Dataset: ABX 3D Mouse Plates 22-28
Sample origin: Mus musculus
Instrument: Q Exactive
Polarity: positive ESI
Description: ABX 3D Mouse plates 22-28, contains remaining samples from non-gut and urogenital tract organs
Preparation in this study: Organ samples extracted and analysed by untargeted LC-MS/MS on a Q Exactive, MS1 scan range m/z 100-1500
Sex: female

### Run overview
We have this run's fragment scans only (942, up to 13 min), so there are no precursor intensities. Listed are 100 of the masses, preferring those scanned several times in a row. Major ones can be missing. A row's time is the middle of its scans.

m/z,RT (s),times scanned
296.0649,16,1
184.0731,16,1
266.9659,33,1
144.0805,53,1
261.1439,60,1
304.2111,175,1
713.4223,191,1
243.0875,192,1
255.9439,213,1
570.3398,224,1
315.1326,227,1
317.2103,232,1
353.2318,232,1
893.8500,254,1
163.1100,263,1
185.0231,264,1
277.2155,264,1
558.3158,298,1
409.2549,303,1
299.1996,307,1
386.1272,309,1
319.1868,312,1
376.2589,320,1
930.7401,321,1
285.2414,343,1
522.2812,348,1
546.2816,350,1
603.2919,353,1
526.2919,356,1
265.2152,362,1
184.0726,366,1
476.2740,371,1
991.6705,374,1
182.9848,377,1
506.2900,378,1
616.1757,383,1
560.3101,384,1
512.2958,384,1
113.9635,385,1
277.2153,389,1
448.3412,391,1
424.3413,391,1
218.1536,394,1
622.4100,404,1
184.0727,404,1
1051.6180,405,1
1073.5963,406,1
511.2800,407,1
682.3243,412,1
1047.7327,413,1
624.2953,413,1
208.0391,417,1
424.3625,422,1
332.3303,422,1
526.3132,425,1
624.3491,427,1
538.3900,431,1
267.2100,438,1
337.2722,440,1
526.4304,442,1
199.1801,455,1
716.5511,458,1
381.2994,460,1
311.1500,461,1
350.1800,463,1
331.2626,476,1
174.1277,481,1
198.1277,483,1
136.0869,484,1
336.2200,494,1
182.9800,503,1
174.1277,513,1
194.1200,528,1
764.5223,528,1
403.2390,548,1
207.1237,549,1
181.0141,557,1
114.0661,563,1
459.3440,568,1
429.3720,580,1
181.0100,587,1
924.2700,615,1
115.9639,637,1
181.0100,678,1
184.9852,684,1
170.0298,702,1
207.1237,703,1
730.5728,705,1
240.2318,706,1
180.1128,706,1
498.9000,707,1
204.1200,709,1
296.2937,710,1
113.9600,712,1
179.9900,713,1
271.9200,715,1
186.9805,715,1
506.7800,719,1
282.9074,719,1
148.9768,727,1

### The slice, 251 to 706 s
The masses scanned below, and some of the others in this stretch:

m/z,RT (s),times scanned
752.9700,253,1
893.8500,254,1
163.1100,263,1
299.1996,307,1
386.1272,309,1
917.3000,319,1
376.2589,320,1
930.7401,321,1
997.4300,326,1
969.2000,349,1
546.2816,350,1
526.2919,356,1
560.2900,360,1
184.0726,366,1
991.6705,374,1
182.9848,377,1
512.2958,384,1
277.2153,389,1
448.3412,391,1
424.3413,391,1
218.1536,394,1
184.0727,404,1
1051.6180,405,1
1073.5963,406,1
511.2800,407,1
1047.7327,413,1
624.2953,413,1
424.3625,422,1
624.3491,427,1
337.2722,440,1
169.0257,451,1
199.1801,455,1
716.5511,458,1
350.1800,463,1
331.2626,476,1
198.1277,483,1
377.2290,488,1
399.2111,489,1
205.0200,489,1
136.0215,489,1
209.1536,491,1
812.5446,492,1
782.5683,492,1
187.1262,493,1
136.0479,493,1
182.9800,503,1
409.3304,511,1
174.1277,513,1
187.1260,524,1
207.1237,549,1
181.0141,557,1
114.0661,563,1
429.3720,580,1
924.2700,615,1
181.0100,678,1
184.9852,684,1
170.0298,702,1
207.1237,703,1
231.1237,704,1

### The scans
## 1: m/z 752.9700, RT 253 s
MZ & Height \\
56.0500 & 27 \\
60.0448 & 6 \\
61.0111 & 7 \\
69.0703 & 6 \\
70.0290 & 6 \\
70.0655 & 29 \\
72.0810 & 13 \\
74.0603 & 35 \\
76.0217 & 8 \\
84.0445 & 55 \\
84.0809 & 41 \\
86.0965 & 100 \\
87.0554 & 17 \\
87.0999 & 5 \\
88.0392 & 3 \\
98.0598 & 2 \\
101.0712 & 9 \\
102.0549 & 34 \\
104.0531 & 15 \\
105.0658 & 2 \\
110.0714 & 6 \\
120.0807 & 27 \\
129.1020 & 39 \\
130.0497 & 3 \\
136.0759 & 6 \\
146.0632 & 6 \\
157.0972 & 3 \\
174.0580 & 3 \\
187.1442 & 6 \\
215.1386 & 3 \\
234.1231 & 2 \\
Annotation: Small ions: 136.0759 C8H10NO+, 129.1020 C6H13N2O+, 120.0807 C8H10N+, 110.0714 C5H8N3+, 102.0549 C4H8NO2+, 101.0712 C4H9N2O+, 87.0554 C3H7N2O+, 86.0965 C5H12N+, 84.0809 C5H10N+, 84.0445 C4H6NO+, 74.0603 C3H8NO+, 72.0810 C4H10N+, 70.0655 C4H8N+, 70.0290 C3H4NO+, 69.0703 C5H9+, 60.0448 C2H6NO+, 56.0500 C3H6N+. Commonly read as 120.0807 (phenylalanine immonium), 86.0965 (leucine or isoleucine immonium), 84.0809 (lysine or pipecolate immonium), though other structures fit. No formula scored well. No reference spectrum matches.

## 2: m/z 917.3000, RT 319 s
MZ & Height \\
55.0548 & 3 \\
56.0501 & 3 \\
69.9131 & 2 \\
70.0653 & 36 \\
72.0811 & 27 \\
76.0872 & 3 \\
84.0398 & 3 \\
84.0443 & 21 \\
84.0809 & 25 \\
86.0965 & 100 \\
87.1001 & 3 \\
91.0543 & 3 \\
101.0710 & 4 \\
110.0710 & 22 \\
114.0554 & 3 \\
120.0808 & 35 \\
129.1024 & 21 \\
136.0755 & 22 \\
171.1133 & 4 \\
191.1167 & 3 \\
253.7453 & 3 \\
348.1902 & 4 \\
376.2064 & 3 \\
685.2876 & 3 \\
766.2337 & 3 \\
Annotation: Small ions: 136.0755 C8H10NO+, 129.1024 C6H13N2O+, 120.0808 C8H10N+, 110.0710 C5H8N3+, 86.0965 C5H12N+, 84.0809 C5H10N+, 84.0443 C4H6NO+, 72.0811 C4H10N+, 70.0653 C4H8N+. Commonly read as 136.0755 (tyrosine immonium), 120.0808 (phenylalanine immonium), 110.0710 (histidine immonium), though other structures fit. No formula scored well. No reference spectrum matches.

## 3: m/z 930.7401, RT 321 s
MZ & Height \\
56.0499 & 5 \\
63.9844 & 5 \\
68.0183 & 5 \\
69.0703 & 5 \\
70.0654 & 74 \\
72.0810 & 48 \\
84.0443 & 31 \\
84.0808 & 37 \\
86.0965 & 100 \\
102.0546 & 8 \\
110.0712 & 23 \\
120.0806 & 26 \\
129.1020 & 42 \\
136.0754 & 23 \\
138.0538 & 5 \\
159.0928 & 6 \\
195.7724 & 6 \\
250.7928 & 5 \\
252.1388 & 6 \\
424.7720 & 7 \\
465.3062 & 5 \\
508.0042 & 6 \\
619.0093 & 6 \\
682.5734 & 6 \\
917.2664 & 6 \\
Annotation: Small ions: 136.0754 C8H10NO+, 129.1020 C6H13N2O+, 120.0806 C8H10N+, 110.0712 C5H8N3+, 102.0546 C4H8NO2+, 86.0965 C5H12N+, 84.0808 C5H10N+, 84.0443 C4H6NO+, 72.0810 C4H10N+, 70.0654 C4H8N+, 69.0703 C5H9+. Commonly read as 136.0754 (tyrosine immonium), 120.0806 (phenylalanine immonium), 110.0712 (histidine immonium), though other structures fit. No formula scored well. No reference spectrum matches.

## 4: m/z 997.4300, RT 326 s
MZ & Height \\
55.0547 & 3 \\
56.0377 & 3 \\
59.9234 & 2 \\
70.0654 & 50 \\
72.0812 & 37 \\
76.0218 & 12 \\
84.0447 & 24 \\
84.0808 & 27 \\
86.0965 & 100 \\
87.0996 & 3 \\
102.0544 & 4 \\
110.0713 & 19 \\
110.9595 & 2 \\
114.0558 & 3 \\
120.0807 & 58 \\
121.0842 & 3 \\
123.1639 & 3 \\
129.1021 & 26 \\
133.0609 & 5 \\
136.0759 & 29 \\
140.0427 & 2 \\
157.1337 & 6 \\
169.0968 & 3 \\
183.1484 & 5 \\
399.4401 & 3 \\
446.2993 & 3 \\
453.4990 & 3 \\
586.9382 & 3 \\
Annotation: Small ions: 157.1337 C8H17N2O+, 136.0759 C8H10NO+, 129.1021 C6H13N2O+, 120.0807 C8H10N+, 110.0713 C5H8N3+, 86.0965 C5H12N+, 84.0808 C5H10N+, 84.0447 C4H6NO+, 72.0812 C4H10N+, 70.0654 C4H8N+. Commonly read as 136.0759 (tyrosine immonium), 120.0807 (phenylalanine immonium), 110.0713 (histidine immonium), though other structures fit. No formula scored well. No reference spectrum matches.

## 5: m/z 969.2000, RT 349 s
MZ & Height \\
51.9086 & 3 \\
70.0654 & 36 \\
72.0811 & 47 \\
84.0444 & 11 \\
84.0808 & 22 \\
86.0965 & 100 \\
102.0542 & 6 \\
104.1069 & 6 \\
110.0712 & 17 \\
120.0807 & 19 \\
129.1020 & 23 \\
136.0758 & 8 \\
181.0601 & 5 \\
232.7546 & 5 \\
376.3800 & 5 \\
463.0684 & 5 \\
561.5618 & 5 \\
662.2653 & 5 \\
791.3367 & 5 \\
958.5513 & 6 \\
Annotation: Small ions: 136.0758 C8H10NO+, 129.1020 C6H13N2O+, 120.0807 C8H10N+, 110.0712 C5H8N3+, 104.1069 C5H14NO+, 86.0965 C5H12N+, 84.0808 C5H10N+, 84.0444 C4H6NO+, 72.0811 C4H10N+, 70.0654 C4H8N+. Commonly read as 120.0807 (phenylalanine immonium), 110.0712 (histidine immonium), 86.0965 (leucine or isoleucine immonium), though other structures fit. No formula scored well. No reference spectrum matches.

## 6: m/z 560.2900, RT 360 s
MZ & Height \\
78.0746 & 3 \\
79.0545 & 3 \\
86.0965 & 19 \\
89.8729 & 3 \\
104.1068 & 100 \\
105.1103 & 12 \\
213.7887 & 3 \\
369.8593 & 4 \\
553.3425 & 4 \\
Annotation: Small ions: 104.1068 C5H14NO+, 86.0965 C5H12N+. Commonly read as 104.1068 (choline), 86.0965 (leucine or isoleucine immonium), though other structures fit. Candidate ion formulas, none certain: C23H46NO14+, score 0.35. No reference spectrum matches.

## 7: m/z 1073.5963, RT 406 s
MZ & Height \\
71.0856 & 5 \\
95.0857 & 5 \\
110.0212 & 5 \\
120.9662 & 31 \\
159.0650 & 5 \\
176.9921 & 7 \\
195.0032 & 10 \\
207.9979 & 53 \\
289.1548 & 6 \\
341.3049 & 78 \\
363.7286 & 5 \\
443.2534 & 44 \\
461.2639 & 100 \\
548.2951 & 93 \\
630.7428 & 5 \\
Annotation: Ion formula C48H96N2NaO18P2+; adduct and structure open. Estimated probability 0.93. Class: Glycerophospholipids.
Peak formulas, by exact mass: 289.1548 C16H21N2O3+; 207.9979 C3H8NNaO6P+; 176.9921 C3H7NaO5P+; 110.0212 C3H5NNaO2+; 95.0857 C7H11+; 71.0856 C5H11+

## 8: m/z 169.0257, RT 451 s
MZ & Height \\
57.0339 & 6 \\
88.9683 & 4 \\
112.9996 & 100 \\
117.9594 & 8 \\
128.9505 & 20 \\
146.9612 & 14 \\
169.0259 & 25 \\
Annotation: Likely formula C4H9O5P ([M+H]+, ion C4H10O5P+). Estimated probability 0.91.
Peak formulas, by exact mass: 169.0259 C4H10O5P+ precursor; 112.9996 CH6O4P+ loss of C3H4O; 57.0339 C3H5O+ loss of CH5O4P
Chance of each structure for C4H9O5P [M+H]+: methyl oxiran-2-ylmethyl hydrogen phosphate, COP(=O)(O)OCC1CO1, p=0.13; COP1(=O)OCC(O)CO1, p=0.03; something else, p=0.84

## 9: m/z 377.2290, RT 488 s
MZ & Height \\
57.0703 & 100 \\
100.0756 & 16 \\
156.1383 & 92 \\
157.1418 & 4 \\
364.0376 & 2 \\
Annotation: Small ions: 156.1383 C9H18NO+, 100.0756 C5H10NO+, 57.0703 C4H9+. No formula scored well. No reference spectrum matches.

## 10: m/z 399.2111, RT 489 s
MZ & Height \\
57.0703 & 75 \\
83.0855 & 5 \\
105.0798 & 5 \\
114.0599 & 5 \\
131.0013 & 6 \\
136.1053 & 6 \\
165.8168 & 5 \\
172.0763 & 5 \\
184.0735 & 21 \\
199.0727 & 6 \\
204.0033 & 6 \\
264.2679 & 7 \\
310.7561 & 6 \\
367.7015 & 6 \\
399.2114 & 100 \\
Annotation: Small ions: 83.0855 C6H11+, 57.0703 C4H9+. No formula scored well. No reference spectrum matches.

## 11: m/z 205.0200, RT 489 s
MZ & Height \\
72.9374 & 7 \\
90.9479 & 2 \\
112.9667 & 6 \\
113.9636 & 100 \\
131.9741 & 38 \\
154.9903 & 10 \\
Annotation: Likely inorganic or metal-containing ion. Estimated probability 0.80.

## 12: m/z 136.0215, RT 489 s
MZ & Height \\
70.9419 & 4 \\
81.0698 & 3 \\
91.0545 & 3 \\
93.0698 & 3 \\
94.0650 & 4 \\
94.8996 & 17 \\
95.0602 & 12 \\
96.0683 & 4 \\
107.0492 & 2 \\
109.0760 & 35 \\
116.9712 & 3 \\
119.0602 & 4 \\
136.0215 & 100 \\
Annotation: No formula scored well. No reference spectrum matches.

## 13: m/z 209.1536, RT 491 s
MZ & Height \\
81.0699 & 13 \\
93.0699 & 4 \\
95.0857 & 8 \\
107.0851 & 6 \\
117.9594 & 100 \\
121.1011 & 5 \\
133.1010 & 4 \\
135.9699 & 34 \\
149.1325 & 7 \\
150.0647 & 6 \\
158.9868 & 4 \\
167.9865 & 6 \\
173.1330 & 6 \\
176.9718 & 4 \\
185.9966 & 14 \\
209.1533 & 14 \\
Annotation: Ion formula probably C13H21O2+. Some main peaks are unassigned, so the spectrum may be mixed.

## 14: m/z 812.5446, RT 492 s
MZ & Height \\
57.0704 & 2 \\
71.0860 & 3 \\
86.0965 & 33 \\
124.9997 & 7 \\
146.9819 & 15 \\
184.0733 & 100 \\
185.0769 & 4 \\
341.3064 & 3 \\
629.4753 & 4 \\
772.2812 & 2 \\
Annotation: Likely formula C44H78NO10P ([M+H]+, ion C44H79NO10P+). Estimated probability 0.71.
Peak formulas, by exact mass: 184.0733 C5H15NO4P+; 124.9997 C2H6O4P+; 86.0965 C5H12N+

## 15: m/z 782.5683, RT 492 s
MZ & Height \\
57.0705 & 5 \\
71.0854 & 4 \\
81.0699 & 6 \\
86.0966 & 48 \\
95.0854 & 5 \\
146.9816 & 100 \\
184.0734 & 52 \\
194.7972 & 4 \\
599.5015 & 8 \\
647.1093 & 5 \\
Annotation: Likely formula C42H82NO8P ([M+Na]+, ion C42H82NNaO8P+). Estimated probability 0.73.
Peak formulas, by exact mass: 146.9816 C2H5NaO4P+; 95.0854 C7H11+; 86.0966 C5H12N+; 81.0699 C6H9+; 71.0854 C5H11+; 57.0705 C4H9+

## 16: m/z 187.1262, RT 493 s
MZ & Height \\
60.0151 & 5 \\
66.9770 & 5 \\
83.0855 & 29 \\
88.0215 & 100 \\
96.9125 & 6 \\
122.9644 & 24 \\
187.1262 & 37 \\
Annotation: [M+H]+ of C9H18N2S; best candidate, uncertain: 3-cyclohexyl-1,1-dimethylthiourea, CN(C)C(=S)NC1CCCCC1. Estimated probability 0.62.
Peak formulas, by exact mass: 187.1262 C9H19N2S+ precursor; 88.0215 C3H6NS+ loss of C6H13N; 83.0855 C6H11+ loss of C3H8N2S
Chance of each structure for C9H18N2S [M+H]+: 3-cyclohexyl-1,1-dimethylthiourea, CN(C)C(=S)NC1CCCCC1, p=0.62; something else, p=0.38

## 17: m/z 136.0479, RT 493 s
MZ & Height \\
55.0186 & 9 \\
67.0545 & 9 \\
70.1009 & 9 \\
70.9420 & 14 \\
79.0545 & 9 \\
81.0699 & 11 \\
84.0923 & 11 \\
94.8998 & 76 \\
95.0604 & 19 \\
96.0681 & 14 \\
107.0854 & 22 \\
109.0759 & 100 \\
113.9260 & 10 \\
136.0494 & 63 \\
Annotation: Small ions: 81.0699 C6H9+, 67.0545 C5H7+. No formula scored well. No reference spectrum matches.

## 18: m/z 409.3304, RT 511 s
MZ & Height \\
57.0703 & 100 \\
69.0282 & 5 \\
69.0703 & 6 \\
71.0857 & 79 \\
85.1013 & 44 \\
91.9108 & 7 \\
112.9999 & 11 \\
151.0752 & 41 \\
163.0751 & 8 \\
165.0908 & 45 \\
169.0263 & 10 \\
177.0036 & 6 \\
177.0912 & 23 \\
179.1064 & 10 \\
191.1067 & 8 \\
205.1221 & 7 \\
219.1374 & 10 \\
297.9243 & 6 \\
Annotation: Ion formula probably C25H45O4+. Estimated probability 0.68.
Peak formulas, by exact mass: 219.1374 C14H19O2+; 205.1221 C13H17O2+; 191.1067 C12H15O2+; 179.1064 C11H15O2+; 177.0912 C11H13O2+; 165.0908 C10H13O2+; 163.0751 C10H11O2+; 151.0752 C9H11O2+; 85.1013 C6H13+; 71.0857 C5H11+; 69.0703 C5H9+; 57.0703 C4H9+

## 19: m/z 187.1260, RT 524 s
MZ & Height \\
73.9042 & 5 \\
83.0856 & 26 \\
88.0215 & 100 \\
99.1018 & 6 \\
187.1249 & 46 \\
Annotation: Likely formula C9H18N2S ([M+H]+, ion C9H19N2S+). Estimated probability 0.92.
Peak formulas, by exact mass: 187.1249 C9H19N2S+ precursor; 88.0215 C3H6NS+ loss of C6H13N; 83.0856 C6H11+ loss of C3H8N2S
Chance of each structure for C9H18N2S [M+H]+: 3-cyclohexyl-1,1-dimethylthiourea, CN(C)C(=S)NC1CCCCC1, p=0.23; N,4-diethyl-4-methyl-1,3-thiazinan-2-imine, CCN=C1NC(C)(CC)CCS1, p=0.04; something else, p=0.73

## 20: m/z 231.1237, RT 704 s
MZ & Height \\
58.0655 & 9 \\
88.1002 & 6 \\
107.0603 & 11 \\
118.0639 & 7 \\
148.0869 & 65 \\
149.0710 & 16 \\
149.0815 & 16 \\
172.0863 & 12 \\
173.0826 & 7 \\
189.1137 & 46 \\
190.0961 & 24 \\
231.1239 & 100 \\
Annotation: Ion formula C12H15N4O+; adduct and structure open. Estimated probability 1.00.
Peak formulas, by exact mass: 231.1239 C12H15N4O+ precursor; 189.1137 C10H13N4+ loss of C2H2O; 173.0826 C9H9N4+ loss of C3H6O; 172.0863 C10H10N3+ loss of C2H5NO; 149.0815 C7H9N4+ loss of C5H6O; 149.0710 C8H9N2O+ loss of C4H6N2; 148.0869 C8H10N3+ loss of C4H5NO; 107.0603 C6H7N2+ loss of C6H8N2O; 58.0655 C3H8N+ loss of C9H7N3O

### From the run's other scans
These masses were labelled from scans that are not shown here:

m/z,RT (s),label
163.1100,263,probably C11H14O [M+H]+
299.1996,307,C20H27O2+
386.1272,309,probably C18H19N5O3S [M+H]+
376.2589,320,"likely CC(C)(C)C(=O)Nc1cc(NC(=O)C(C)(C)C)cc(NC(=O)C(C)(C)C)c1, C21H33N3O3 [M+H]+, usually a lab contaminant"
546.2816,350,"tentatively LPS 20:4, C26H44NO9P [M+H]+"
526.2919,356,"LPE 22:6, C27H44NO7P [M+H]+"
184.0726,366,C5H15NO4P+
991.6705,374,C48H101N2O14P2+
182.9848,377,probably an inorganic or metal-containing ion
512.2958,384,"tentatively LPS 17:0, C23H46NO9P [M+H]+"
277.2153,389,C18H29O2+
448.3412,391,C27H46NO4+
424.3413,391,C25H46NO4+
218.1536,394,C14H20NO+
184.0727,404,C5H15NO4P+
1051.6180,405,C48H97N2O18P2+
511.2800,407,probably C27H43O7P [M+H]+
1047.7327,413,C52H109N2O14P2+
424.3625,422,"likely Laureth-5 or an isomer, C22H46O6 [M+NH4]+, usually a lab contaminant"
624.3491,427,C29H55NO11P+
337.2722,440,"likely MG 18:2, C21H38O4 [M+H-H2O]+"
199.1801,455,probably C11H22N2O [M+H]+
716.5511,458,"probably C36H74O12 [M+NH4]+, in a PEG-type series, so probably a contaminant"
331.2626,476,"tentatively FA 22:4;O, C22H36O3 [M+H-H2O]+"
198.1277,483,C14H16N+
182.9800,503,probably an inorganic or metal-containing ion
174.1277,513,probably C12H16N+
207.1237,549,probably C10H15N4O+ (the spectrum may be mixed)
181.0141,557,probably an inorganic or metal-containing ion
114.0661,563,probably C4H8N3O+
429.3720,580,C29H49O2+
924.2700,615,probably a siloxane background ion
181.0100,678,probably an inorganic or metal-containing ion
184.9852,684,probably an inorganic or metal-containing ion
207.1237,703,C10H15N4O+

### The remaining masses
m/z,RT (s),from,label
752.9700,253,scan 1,unassigned
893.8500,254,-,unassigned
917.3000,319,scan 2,unassigned
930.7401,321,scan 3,unassigned
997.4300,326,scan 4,unassigned
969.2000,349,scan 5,unassigned
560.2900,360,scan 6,unassigned
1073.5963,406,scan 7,C48H96N2NaO18P2+
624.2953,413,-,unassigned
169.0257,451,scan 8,probably C4H9O5P [M+H]+
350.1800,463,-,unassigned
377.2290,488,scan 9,unassigned
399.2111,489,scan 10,unassigned
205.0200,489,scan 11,probably an inorganic or metal-containing ion
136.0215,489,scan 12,unassigned
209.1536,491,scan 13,tentatively C13H21O2+ (the spectrum may be mixed)
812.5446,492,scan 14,probably C44H78NO10P [M+H]+
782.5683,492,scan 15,probably C42H82NO8P [M+Na]+
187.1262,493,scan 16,"tentatively 3-cyclohexyl-1,1-dimethylthiourea, C9H18N2S [M+H]+"
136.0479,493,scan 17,unassigned
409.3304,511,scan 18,tentatively C25H45O4+
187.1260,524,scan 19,probably C9H18N2S [M+H]+
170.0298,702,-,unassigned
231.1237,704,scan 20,C12H15N4O+